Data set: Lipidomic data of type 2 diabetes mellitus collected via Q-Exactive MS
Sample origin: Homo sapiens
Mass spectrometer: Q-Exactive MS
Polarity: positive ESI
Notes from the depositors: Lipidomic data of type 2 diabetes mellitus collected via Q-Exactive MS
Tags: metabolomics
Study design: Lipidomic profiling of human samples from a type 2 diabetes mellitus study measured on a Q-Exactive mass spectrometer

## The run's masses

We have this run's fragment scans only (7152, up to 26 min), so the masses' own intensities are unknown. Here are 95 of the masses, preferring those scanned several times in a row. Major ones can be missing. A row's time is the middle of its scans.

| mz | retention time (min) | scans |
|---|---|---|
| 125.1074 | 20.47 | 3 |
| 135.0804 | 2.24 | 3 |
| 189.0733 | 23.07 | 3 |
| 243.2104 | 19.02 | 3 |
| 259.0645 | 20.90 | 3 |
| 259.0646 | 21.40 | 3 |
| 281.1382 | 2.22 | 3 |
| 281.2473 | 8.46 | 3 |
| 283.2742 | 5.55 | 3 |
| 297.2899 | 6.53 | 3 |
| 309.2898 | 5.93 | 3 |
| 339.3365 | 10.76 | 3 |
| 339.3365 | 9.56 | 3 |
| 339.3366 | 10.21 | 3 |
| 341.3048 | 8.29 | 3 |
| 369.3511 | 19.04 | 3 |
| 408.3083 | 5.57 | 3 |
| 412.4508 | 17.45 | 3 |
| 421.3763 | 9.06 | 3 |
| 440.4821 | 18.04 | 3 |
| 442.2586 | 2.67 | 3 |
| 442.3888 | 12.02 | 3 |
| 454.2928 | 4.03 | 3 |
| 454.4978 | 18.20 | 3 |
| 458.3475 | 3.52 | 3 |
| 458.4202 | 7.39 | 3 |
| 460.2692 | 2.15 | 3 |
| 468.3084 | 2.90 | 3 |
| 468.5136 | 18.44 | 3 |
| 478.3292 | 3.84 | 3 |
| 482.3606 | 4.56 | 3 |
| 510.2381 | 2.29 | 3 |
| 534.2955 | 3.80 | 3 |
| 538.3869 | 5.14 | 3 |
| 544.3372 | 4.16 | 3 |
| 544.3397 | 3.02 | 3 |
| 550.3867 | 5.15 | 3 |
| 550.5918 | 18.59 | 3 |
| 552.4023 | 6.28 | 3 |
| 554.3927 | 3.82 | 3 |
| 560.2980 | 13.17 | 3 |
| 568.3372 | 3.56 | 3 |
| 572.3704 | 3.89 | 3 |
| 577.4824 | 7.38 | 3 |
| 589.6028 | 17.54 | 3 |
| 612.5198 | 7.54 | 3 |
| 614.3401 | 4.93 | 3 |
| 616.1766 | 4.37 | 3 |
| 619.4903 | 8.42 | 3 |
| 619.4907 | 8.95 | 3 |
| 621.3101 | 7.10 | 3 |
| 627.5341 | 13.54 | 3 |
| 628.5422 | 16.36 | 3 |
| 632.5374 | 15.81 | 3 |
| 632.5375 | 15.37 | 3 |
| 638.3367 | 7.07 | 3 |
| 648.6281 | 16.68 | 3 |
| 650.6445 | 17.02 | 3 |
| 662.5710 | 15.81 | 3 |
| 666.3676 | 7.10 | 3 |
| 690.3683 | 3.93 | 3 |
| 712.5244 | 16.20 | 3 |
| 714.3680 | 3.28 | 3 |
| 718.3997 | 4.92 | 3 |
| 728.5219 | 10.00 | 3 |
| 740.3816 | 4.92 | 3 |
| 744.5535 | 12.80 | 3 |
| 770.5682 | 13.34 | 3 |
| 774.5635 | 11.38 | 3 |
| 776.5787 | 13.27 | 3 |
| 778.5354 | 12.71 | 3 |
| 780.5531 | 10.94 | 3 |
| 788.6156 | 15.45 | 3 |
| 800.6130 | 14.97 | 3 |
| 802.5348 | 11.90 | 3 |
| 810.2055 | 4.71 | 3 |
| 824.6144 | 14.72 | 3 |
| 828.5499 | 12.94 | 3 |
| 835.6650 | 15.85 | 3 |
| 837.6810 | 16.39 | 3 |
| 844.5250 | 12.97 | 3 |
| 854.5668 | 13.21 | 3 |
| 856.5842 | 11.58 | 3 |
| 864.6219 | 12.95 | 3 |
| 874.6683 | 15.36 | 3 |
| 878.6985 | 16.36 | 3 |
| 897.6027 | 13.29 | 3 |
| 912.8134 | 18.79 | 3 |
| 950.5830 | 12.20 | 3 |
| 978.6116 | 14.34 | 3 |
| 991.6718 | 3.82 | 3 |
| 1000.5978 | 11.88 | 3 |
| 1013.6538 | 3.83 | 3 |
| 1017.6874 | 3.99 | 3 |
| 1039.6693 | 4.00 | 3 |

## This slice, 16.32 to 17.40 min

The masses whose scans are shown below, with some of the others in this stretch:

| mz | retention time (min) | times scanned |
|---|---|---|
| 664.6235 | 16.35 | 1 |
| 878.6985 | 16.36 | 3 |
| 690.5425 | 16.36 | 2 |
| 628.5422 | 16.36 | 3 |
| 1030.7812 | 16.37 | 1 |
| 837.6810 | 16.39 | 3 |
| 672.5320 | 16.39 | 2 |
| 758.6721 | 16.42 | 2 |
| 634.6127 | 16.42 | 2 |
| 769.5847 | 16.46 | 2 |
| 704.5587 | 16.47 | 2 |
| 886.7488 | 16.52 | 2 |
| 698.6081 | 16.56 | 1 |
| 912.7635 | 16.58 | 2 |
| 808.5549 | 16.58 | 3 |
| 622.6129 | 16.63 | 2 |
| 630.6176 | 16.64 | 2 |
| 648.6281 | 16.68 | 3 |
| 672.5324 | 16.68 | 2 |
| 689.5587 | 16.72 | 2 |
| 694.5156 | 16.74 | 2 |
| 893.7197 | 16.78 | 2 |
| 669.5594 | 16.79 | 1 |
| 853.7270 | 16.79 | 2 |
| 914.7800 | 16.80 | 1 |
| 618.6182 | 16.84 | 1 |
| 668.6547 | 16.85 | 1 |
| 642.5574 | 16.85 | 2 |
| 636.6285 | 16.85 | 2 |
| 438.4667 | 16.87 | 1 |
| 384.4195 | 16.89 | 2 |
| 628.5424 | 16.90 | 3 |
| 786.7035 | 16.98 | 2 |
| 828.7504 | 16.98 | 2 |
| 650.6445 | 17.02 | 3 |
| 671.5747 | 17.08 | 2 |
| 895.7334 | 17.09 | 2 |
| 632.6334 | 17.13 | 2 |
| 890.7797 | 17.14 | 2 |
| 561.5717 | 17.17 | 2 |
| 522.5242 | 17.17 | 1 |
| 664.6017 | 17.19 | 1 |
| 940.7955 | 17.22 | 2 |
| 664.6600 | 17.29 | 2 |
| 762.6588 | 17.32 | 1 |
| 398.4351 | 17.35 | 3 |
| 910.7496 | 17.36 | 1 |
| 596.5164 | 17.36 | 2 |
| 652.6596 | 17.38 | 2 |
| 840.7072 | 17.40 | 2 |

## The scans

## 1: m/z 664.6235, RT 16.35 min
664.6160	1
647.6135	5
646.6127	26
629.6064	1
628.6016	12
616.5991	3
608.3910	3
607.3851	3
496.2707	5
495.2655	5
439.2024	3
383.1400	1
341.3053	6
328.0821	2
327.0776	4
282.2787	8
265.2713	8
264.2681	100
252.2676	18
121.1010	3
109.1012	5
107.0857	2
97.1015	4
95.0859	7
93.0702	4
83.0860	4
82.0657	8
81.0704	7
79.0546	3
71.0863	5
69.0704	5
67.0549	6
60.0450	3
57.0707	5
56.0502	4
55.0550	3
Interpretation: The ion is C42H82NO4+.

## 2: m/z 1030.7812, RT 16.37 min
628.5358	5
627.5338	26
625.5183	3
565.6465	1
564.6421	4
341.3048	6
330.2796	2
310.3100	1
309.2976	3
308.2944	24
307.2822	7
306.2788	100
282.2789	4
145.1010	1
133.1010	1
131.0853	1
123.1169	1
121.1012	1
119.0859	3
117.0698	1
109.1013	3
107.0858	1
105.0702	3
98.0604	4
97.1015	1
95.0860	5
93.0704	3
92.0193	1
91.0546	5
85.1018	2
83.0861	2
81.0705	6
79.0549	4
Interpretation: Best ion formula, uncertain: C61H109NO9P+.

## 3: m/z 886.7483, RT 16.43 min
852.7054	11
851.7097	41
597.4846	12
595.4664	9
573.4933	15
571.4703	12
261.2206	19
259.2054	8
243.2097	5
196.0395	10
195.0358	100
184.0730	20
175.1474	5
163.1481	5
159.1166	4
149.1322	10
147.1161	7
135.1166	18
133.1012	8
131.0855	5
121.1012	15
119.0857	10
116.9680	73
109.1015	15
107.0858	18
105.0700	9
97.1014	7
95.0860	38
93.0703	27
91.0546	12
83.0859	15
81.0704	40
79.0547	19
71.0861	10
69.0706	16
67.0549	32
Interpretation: Best ion formula, uncertain: C55H100NO7+.
Annotated peaks:
67.0549 C5H7+
69.0706 C5H9+
71.0861 C5H11+
79.0547 C6H7+
81.0704 C6H9+
83.0859 C6H11+
91.0546 C7H7+
93.0703 C7H9+
95.0860 C7H11+
97.1014 C7H13+
105.0700 C8H9+
107.0858 C8H11+
109.1015 C8H13+
119.0857 C9H11+
121.1012 C9H13+
131.0855 C10H11+
133.1012 C10H13+
135.1166 C10H15+
149.1322 C11H17+
159.1166 C12H15+
163.1481 C12H19+
259.2054 C18H27O+

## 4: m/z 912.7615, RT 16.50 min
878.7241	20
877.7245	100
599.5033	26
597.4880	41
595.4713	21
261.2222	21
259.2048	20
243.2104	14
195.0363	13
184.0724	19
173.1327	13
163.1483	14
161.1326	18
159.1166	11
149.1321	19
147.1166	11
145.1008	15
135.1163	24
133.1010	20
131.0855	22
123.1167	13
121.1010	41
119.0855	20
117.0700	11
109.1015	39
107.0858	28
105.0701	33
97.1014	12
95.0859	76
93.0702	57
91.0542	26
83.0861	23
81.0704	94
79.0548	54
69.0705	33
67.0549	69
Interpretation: The ion is C57H102NO7+.
Annotated peaks:
67.0549 C5H7+
69.0705 C5H9+
79.0548 C6H7+
81.0704 C6H9+
83.0861 C6H11+
91.0542 C7H7+
93.0702 C7H9+
95.0859 C7H11+
97.1014 C7H13+
105.0701 C8H9+
107.0858 C8H11+
109.1015 C8H13+
117.0700 C9H9+
119.0855 C9H11+
121.1010 C9H13+
123.1167 C9H15+
131.0855 C10H11+
133.1010 C10H13+
135.1163 C10H15+
145.1008 C11H13+
147.1166 C11H15+
149.1321 C11H17+
159.1166 C12H15+
161.1326 C12H17+
163.1483 C12H19+
173.1327 C13H17+
243.2104 C18H27+
261.2222 C18H29O+
597.4880 C39H65O4+
599.5033 C39H67O4+
878.7241 C56H96NO6+

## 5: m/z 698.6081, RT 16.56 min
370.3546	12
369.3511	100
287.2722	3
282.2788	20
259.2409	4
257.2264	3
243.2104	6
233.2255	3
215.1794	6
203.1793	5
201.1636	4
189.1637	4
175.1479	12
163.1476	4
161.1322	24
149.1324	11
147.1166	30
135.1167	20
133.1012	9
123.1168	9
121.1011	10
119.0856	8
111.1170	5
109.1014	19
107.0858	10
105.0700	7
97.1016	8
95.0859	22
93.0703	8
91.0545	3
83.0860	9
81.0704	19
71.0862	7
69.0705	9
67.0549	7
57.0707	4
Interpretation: C45H80NO4+; most likely C45H76O4 as [M+NH4]+. No structure assigned.
Annotated peaks:
67.0549 C5H7+
69.0705 C5H9+
71.0862 C5H11+
81.0704 C6H9+
83.0860 C6H11+
93.0703 C7H9+
95.0859 C7H11+
97.1016 C7H13+
105.0700 C8H9+
107.0858 C8H11+
109.1014 C8H13+
111.1170 C8H15+
119.0856 C9H11+
121.1011 C9H13+
123.1168 C9H15+
133.1012 C10H13+
135.1167 C10H15+
147.1166 C11H15+
149.1324 C11H17+
161.1322 C12H17+
163.1476 C12H19+
175.1479 C13H19+
189.1637 C14H21+
203.1793 C15H23+
215.1794 C16H23+
243.2104 C18H27+

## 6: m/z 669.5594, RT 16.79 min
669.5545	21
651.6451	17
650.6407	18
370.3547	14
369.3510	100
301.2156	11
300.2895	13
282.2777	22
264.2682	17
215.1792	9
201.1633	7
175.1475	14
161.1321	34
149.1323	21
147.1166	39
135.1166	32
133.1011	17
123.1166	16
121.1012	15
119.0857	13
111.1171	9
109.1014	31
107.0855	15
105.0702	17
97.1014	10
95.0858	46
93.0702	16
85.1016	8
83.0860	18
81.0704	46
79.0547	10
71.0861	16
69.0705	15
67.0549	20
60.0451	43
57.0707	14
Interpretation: Fragments with one fitting formula: 135.1166 C10H15+, 133.1011 C10H13+, 123.1166 C9H15+, 121.1012 C9H13+, 119.0857 C9H11+, 111.1171 C8H15+, 109.1014 C8H13+, 107.0855 C8H11+, 105.0702 C8H9+, 97.1014 C7H13+, 95.0858 C7H11+, 93.0702 C7H9+, 85.1016 C6H13+, 83.0860 C6H11+, 81.0704 C6H9+, 79.0547 C6H7+, 71.0861 C5H11+, 69.0705 C5H9+, 67.0549 C5H7+. No confident formula. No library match.

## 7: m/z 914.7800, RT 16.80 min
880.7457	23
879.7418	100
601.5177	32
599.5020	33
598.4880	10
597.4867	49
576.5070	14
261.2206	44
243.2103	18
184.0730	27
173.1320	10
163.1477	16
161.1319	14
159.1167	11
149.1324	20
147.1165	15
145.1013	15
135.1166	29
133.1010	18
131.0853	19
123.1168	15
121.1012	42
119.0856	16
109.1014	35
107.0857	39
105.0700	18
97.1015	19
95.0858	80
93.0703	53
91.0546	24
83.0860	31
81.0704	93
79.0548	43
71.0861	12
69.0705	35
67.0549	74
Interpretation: The ion is C57H104NO7+. Class: Glycerolipids.
Annotated peaks:
67.0549 C5H7+
69.0705 C5H9+
71.0861 C5H11+
79.0548 C6H7+
81.0704 C6H9+
83.0860 C6H11+
91.0546 C7H7+
93.0703 C7H9+
95.0858 C7H11+
97.1015 C7H13+
105.0700 C8H9+
107.0857 C8H11+
109.1014 C8H13+
119.0856 C9H11+
121.1012 C9H13+
123.1168 C9H15+
131.0853 C10H11+
133.1010 C10H13+
135.1166 C10H15+
145.1013 C11H13+
147.1165 C11H15+
149.1324 C11H17+
159.1167 C12H15+
161.1319 C12H17+
163.1477 C12H19+
173.1320 C13H17+
243.2103 C18H27+

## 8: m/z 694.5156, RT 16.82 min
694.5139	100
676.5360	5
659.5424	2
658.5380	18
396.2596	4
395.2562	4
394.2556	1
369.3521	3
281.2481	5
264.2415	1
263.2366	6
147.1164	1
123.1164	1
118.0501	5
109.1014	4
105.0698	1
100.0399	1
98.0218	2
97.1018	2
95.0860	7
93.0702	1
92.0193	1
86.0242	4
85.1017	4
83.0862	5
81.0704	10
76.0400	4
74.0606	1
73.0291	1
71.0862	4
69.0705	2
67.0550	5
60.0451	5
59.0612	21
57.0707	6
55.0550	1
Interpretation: Fragments with one fitting formula: 118.0501 C4H8NO3+, 109.1014 C8H13+, 105.0698 C8H9+, 100.0399 C4H6NO2+, 97.1018 C7H13+, 95.0860 C7H11+, 93.0702 C7H9+, 86.0242 C3H4NO2+, 85.1017 C6H13+, 83.0862 C6H11+, 81.0704 C6H9+, 76.0400 C2H6NO2+, 74.0606 C3H8NO+, 73.0291 C3H5O2+, 71.0862 C5H11+, 69.0705 C5H9+. No confident formula. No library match.

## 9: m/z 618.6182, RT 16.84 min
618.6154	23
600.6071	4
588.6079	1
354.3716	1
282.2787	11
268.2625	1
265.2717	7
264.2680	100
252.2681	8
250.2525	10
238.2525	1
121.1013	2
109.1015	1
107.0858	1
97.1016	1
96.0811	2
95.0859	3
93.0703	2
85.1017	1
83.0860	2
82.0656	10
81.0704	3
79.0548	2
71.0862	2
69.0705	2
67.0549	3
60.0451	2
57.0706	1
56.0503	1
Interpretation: The ion is C41H80NO2+.

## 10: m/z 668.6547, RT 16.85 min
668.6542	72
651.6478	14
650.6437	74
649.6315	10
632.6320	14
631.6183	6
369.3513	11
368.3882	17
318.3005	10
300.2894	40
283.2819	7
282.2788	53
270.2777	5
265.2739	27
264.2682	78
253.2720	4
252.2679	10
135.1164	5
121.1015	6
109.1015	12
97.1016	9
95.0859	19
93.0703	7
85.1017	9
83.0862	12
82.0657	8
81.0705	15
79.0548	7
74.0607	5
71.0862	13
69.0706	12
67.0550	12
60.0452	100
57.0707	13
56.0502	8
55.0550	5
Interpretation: Likely the lipid Cer 42:0;O3 (C42H85NO4, [M+H]+).
Annotated peaks:
55.0550 C4H7+
56.0502 C3H6N+
57.0707 C4H9+
60.0452 C2H6NO+
67.0550 C5H7+
69.0706 C5H9+
71.0862 C5H11+
74.0607 C3H8NO+
79.0548 C6H7+
81.0705 C6H9+
82.0657 C5H8N+
83.0862 C6H11+
85.1017 C6H13+
93.0703 C7H9+
95.0859 C7H11+
97.1016 C7H13+
109.1015 C8H13+
121.1015 C9H13+
135.1164 C10H15+
282.2788 C18H36NO+
300.2894 C18H38NO2+
318.3005 C18H40NO3+
668.6542 C42H86NO4+ (precursor)

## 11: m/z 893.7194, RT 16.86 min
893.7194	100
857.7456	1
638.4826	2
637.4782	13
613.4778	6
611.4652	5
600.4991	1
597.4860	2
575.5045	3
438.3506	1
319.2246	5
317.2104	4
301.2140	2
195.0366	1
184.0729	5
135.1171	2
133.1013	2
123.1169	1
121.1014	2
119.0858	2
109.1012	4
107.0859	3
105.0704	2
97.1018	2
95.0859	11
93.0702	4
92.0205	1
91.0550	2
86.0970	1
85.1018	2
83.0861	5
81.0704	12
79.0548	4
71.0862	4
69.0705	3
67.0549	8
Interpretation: Fragments with one fitting formula: 135.1171 C10H15+, 133.1013 C10H13+, 123.1169 C9H15+, 121.1014 C9H13+, 119.0858 C9H11+, 109.1012 C8H13+, 107.0859 C8H11+, 105.0704 C8H9+, 97.1018 C7H13+, 95.0859 C7H11+, 93.0702 C7H9+, 91.0550 C7H7+, 86.0970 C5H12N+, 85.1018 C6H13+, 83.0861 C6H11+, 81.0704 C6H9+, 79.0548 C6H7+, 71.0862 C5H11+, 69.0705 C5H9+, 67.0549 C5H7+. No confident formula. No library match.

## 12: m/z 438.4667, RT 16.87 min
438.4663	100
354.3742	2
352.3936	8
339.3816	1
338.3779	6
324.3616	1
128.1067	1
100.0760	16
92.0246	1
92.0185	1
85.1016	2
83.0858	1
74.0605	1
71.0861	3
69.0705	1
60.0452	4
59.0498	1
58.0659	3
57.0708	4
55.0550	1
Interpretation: C29H60NO+; most likely C29H59NO as [M+H]+. No structure assigned.
Annotated peaks:
57.0708 C4H9+
58.0659 C3H8N+
60.0452 C2H6NO+
71.0861 C5H11+
85.1016 C6H13+
100.0760 C5H10NO+
338.3779 C23H48N+
352.3936 C24H50N+ (loss of C5H10O)
354.3742 C23H48NO+ (loss of C6H12)
438.4663 C29H60NO+ (precursor)

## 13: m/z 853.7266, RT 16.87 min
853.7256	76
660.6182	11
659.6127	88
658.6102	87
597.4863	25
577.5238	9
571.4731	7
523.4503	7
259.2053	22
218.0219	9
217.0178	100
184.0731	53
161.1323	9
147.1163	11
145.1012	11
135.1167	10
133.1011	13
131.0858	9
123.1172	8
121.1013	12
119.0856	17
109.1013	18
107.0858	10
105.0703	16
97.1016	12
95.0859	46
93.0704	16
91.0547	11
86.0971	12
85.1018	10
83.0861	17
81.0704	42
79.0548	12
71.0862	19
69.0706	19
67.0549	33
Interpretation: Fragments with one fitting formula: 161.1323 C12H17+, 145.1012 C11H13+, 135.1167 C10H15+, 133.1011 C10H13+, 131.0858 C10H11+, 123.1172 C9H15+, 121.1013 C9H13+, 119.0856 C9H11+, 109.1013 C8H13+, 107.0858 C8H11+, 105.0703 C8H9+, 97.1016 C7H13+, 95.0859 C7H11+, 93.0704 C7H9+, 91.0547 C7H7+, 86.0971 C5H12N+, 85.1018 C6H13+, 83.0861 C6H11+, 81.0704 C6H9+, 79.0548 C6H7+, 71.0862 C5H11+, 69.0706 C5H9+, 67.0549 C5H7+. No confident formula. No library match.

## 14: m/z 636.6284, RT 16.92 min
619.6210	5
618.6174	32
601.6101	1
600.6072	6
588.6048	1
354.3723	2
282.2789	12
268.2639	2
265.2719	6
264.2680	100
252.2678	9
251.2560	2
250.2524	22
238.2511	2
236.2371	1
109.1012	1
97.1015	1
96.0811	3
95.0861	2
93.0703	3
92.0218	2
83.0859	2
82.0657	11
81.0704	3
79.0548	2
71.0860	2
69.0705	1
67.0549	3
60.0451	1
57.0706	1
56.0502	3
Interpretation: The fragments point to ceramide: Cer 18:1;O2/23:0, C41H81NO3, [M+H]+.
Annotated peaks:
82.0657 C5H8N+
282.2789 C18H36NO+
600.6072 C41H78NO+ (loss of 2 H2O)

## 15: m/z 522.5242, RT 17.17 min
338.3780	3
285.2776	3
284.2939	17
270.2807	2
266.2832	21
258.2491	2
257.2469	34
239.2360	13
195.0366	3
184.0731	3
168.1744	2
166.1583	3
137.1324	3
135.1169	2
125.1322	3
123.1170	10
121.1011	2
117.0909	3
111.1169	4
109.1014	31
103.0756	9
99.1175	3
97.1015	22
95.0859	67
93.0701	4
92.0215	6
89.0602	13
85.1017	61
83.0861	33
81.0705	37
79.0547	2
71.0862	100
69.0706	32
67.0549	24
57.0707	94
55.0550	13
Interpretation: The ion is C34H68NO2+.
Annotated peaks:
55.0550 C4H7+
57.0707 C4H9+
67.0549 C5H7+
69.0706 C5H9+
71.0862 C5H11+
81.0705 C6H9+
83.0861 C6H11+
85.1017 C6H13+
95.0859 C7H11+
97.1015 C7H13+
103.0756 C5H11O2+
109.1014 C8H13+
123.1170 C9H15+

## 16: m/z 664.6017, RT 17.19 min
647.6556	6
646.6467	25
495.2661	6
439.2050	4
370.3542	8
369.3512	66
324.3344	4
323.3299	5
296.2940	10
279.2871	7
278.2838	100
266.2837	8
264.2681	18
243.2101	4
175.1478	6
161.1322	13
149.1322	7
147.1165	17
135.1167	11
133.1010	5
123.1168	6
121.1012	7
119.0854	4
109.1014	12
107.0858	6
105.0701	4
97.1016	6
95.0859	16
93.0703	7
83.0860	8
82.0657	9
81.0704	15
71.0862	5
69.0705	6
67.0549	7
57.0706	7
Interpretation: Level 3: CE 18:3 | C45H74O2 | [M+NH4]+.
Annotated peaks:
57.0706 C4H9+
67.0549 C5H7+
69.0705 C5H9+
71.0862 C5H11+
81.0704 C6H9+
82.0657 C5H8N+
83.0860 C6H11+
93.0703 C7H9+
95.0859 C7H11+
97.1016 C7H13+
107.0858 C8H11+
109.1014 C8H13+
121.1012 C9H13+
123.1168 C9H15+
133.1010 C10H13+
135.1167 C10H15+
147.1165 C11H15+
149.1322 C11H17+
161.1322 C12H17+
175.1478 C13H19+

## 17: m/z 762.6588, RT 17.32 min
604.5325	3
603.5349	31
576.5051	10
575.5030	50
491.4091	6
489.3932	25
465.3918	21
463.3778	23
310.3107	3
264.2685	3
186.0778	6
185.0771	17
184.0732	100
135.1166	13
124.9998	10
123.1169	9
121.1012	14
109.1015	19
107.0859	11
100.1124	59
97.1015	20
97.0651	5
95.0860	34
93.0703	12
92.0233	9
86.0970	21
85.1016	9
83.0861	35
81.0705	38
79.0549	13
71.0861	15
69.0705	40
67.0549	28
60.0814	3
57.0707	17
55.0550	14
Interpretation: Precursor ion composition C47H88NO6+; no structure assigned.
Annotated peaks:
55.0550 C4H7+
57.0707 C4H9+
67.0549 C5H7+
69.0705 C5H9+
71.0861 C5H11+
79.0549 C6H7+
81.0705 C6H9+
83.0861 C6H11+
85.1016 C6H13+
86.0970 C5H12N+
93.0703 C7H9+
95.0860 C7H11+
97.0651 C6H9O+
97.1015 C7H13+
100.1124 C6H14N+
107.0859 C8H11+
109.1015 C8H13+
121.1012 C9H13+
123.1169 C9H15+
135.1166 C10H15+
463.3778 C29H51O4+
491.4091 C31H55O4+
575.5030 C37H67O4+
603.5349 C39H71O4+

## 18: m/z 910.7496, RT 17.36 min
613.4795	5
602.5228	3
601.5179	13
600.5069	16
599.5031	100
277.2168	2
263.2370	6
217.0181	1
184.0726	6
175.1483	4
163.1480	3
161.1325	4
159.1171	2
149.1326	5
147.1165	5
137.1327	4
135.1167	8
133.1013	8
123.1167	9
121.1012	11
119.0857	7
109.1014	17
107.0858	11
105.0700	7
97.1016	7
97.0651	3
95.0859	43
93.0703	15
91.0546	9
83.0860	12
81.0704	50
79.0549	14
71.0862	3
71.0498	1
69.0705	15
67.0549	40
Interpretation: Best ion formula, uncertain: C57H100NO7+.
Annotated peaks:
67.0549 C5H7+
69.0705 C5H9+
79.0549 C6H7+
81.0704 C6H9+
83.0860 C6H11+
91.0546 C7H7+
93.0703 C7H9+
95.0859 C7H11+
97.1016 C7H13+
105.0700 C8H9+
107.0858 C8H11+
109.1014 C8H13+
119.0857 C9H11+
121.1012 C9H13+
123.1167 C9H15+
133.1013 C10H13+
135.1167 C10H15+
147.1165 C11H15+
149.1326 C11H17+
161.1325 C12H17+
263.2370 C18H31O+
599.5031 C39H67O4+

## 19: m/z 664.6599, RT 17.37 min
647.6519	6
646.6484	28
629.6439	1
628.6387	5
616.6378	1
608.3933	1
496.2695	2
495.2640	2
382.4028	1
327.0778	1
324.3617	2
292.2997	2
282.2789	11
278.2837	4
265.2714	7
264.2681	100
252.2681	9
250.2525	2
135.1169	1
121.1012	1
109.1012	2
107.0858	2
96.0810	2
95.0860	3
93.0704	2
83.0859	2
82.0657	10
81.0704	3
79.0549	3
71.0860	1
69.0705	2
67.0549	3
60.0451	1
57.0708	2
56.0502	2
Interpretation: ceramide; Cer 18:1;O2/25:0; C43H85NO3; [M+H]+.
Annotated peaks:
82.0657 C5H8N+
282.2789 C18H36NO+
628.6387 C43H82NO+ (loss of 2 H2O)

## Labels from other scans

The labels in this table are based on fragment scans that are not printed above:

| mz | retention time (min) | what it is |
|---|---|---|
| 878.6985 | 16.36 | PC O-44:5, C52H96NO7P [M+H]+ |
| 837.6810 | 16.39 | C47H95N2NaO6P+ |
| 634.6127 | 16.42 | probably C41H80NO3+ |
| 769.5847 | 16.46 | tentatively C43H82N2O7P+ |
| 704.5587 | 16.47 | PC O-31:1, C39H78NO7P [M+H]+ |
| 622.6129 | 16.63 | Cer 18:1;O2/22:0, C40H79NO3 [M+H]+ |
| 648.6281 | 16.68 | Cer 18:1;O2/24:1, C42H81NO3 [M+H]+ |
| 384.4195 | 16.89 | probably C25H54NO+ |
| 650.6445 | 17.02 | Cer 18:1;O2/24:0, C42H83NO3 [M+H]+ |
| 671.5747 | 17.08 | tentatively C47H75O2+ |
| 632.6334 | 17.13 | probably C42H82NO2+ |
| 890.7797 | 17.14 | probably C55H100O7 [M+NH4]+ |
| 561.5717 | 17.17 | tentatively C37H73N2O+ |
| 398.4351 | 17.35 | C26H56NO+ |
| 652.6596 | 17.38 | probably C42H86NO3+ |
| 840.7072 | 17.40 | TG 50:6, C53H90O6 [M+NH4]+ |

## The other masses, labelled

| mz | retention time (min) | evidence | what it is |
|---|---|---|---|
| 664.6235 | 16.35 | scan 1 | probably C42H82NO4+ |
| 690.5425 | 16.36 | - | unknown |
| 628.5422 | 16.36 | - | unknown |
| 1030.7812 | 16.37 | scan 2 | tentatively C61H109NO9P+ |
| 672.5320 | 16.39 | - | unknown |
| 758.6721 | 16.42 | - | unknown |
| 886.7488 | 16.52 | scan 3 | tentatively C55H100NO7+ |
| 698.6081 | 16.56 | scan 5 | probably C45H76O4 [M+NH4]+ |
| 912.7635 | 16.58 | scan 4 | C57H102NO7+ |
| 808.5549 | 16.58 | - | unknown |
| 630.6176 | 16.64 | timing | probably [M+H-H2O]+ of the molecule that gives 648.6281 (Cer 18:1;O2/24:1) |
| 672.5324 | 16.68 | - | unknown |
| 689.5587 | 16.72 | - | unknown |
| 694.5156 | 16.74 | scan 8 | unknown |
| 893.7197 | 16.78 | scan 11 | unknown |
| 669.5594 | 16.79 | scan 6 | unknown |
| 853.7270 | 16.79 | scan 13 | unknown |
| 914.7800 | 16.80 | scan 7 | C57H104NO7+ |
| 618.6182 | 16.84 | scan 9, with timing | probably [M+H-H2O]+ of the molecule that gives 636.6285 (Cer 18:1;O2/23:0) |
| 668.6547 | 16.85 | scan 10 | likely Cer 42:0;O3, C42H85NO4 [M+H]+ |
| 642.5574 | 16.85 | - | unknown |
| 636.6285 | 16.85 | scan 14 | Cer 18:1;O2/23:0, C41H81NO3 [M+H]+ |
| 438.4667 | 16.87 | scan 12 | probably C29H59NO [M+H]+ |
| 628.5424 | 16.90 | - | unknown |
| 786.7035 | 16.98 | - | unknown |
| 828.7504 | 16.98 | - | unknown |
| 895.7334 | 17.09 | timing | probably [M+Na]+ of the molecule that gives 890.7797 (C55H100O7) |
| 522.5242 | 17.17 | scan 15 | C34H68NO2+ |
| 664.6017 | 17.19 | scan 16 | CE 18:3, C45H74O2 [M+NH4]+ |
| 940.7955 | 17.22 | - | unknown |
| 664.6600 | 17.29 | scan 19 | Cer 18:1;O2/25:0, C43H85NO3 [M+H]+ |
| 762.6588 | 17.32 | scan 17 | C47H88NO6+ |
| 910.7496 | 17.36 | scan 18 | tentatively C57H100NO7+ |
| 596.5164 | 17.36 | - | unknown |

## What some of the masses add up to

- At 16.68 min, 2 masses probably come from one molecule, Cer 18:1;O2/24:1 (C42H81NO3): 648.6281 [M+H]+ and 630.6176 [M+H-H2O]+.
- At 16.85 min, 2 masses probably come from one molecule, Cer 18:1;O2/23:0 (C41H81NO3): 636.6285 [M+H]+ and 618.6182 [M+H-H2O]+.
- At 17.14 min, 2 masses probably come from one molecule, C55H100O7: 890.7797 [M+NH4]+ and 895.7334 [M+Na]+.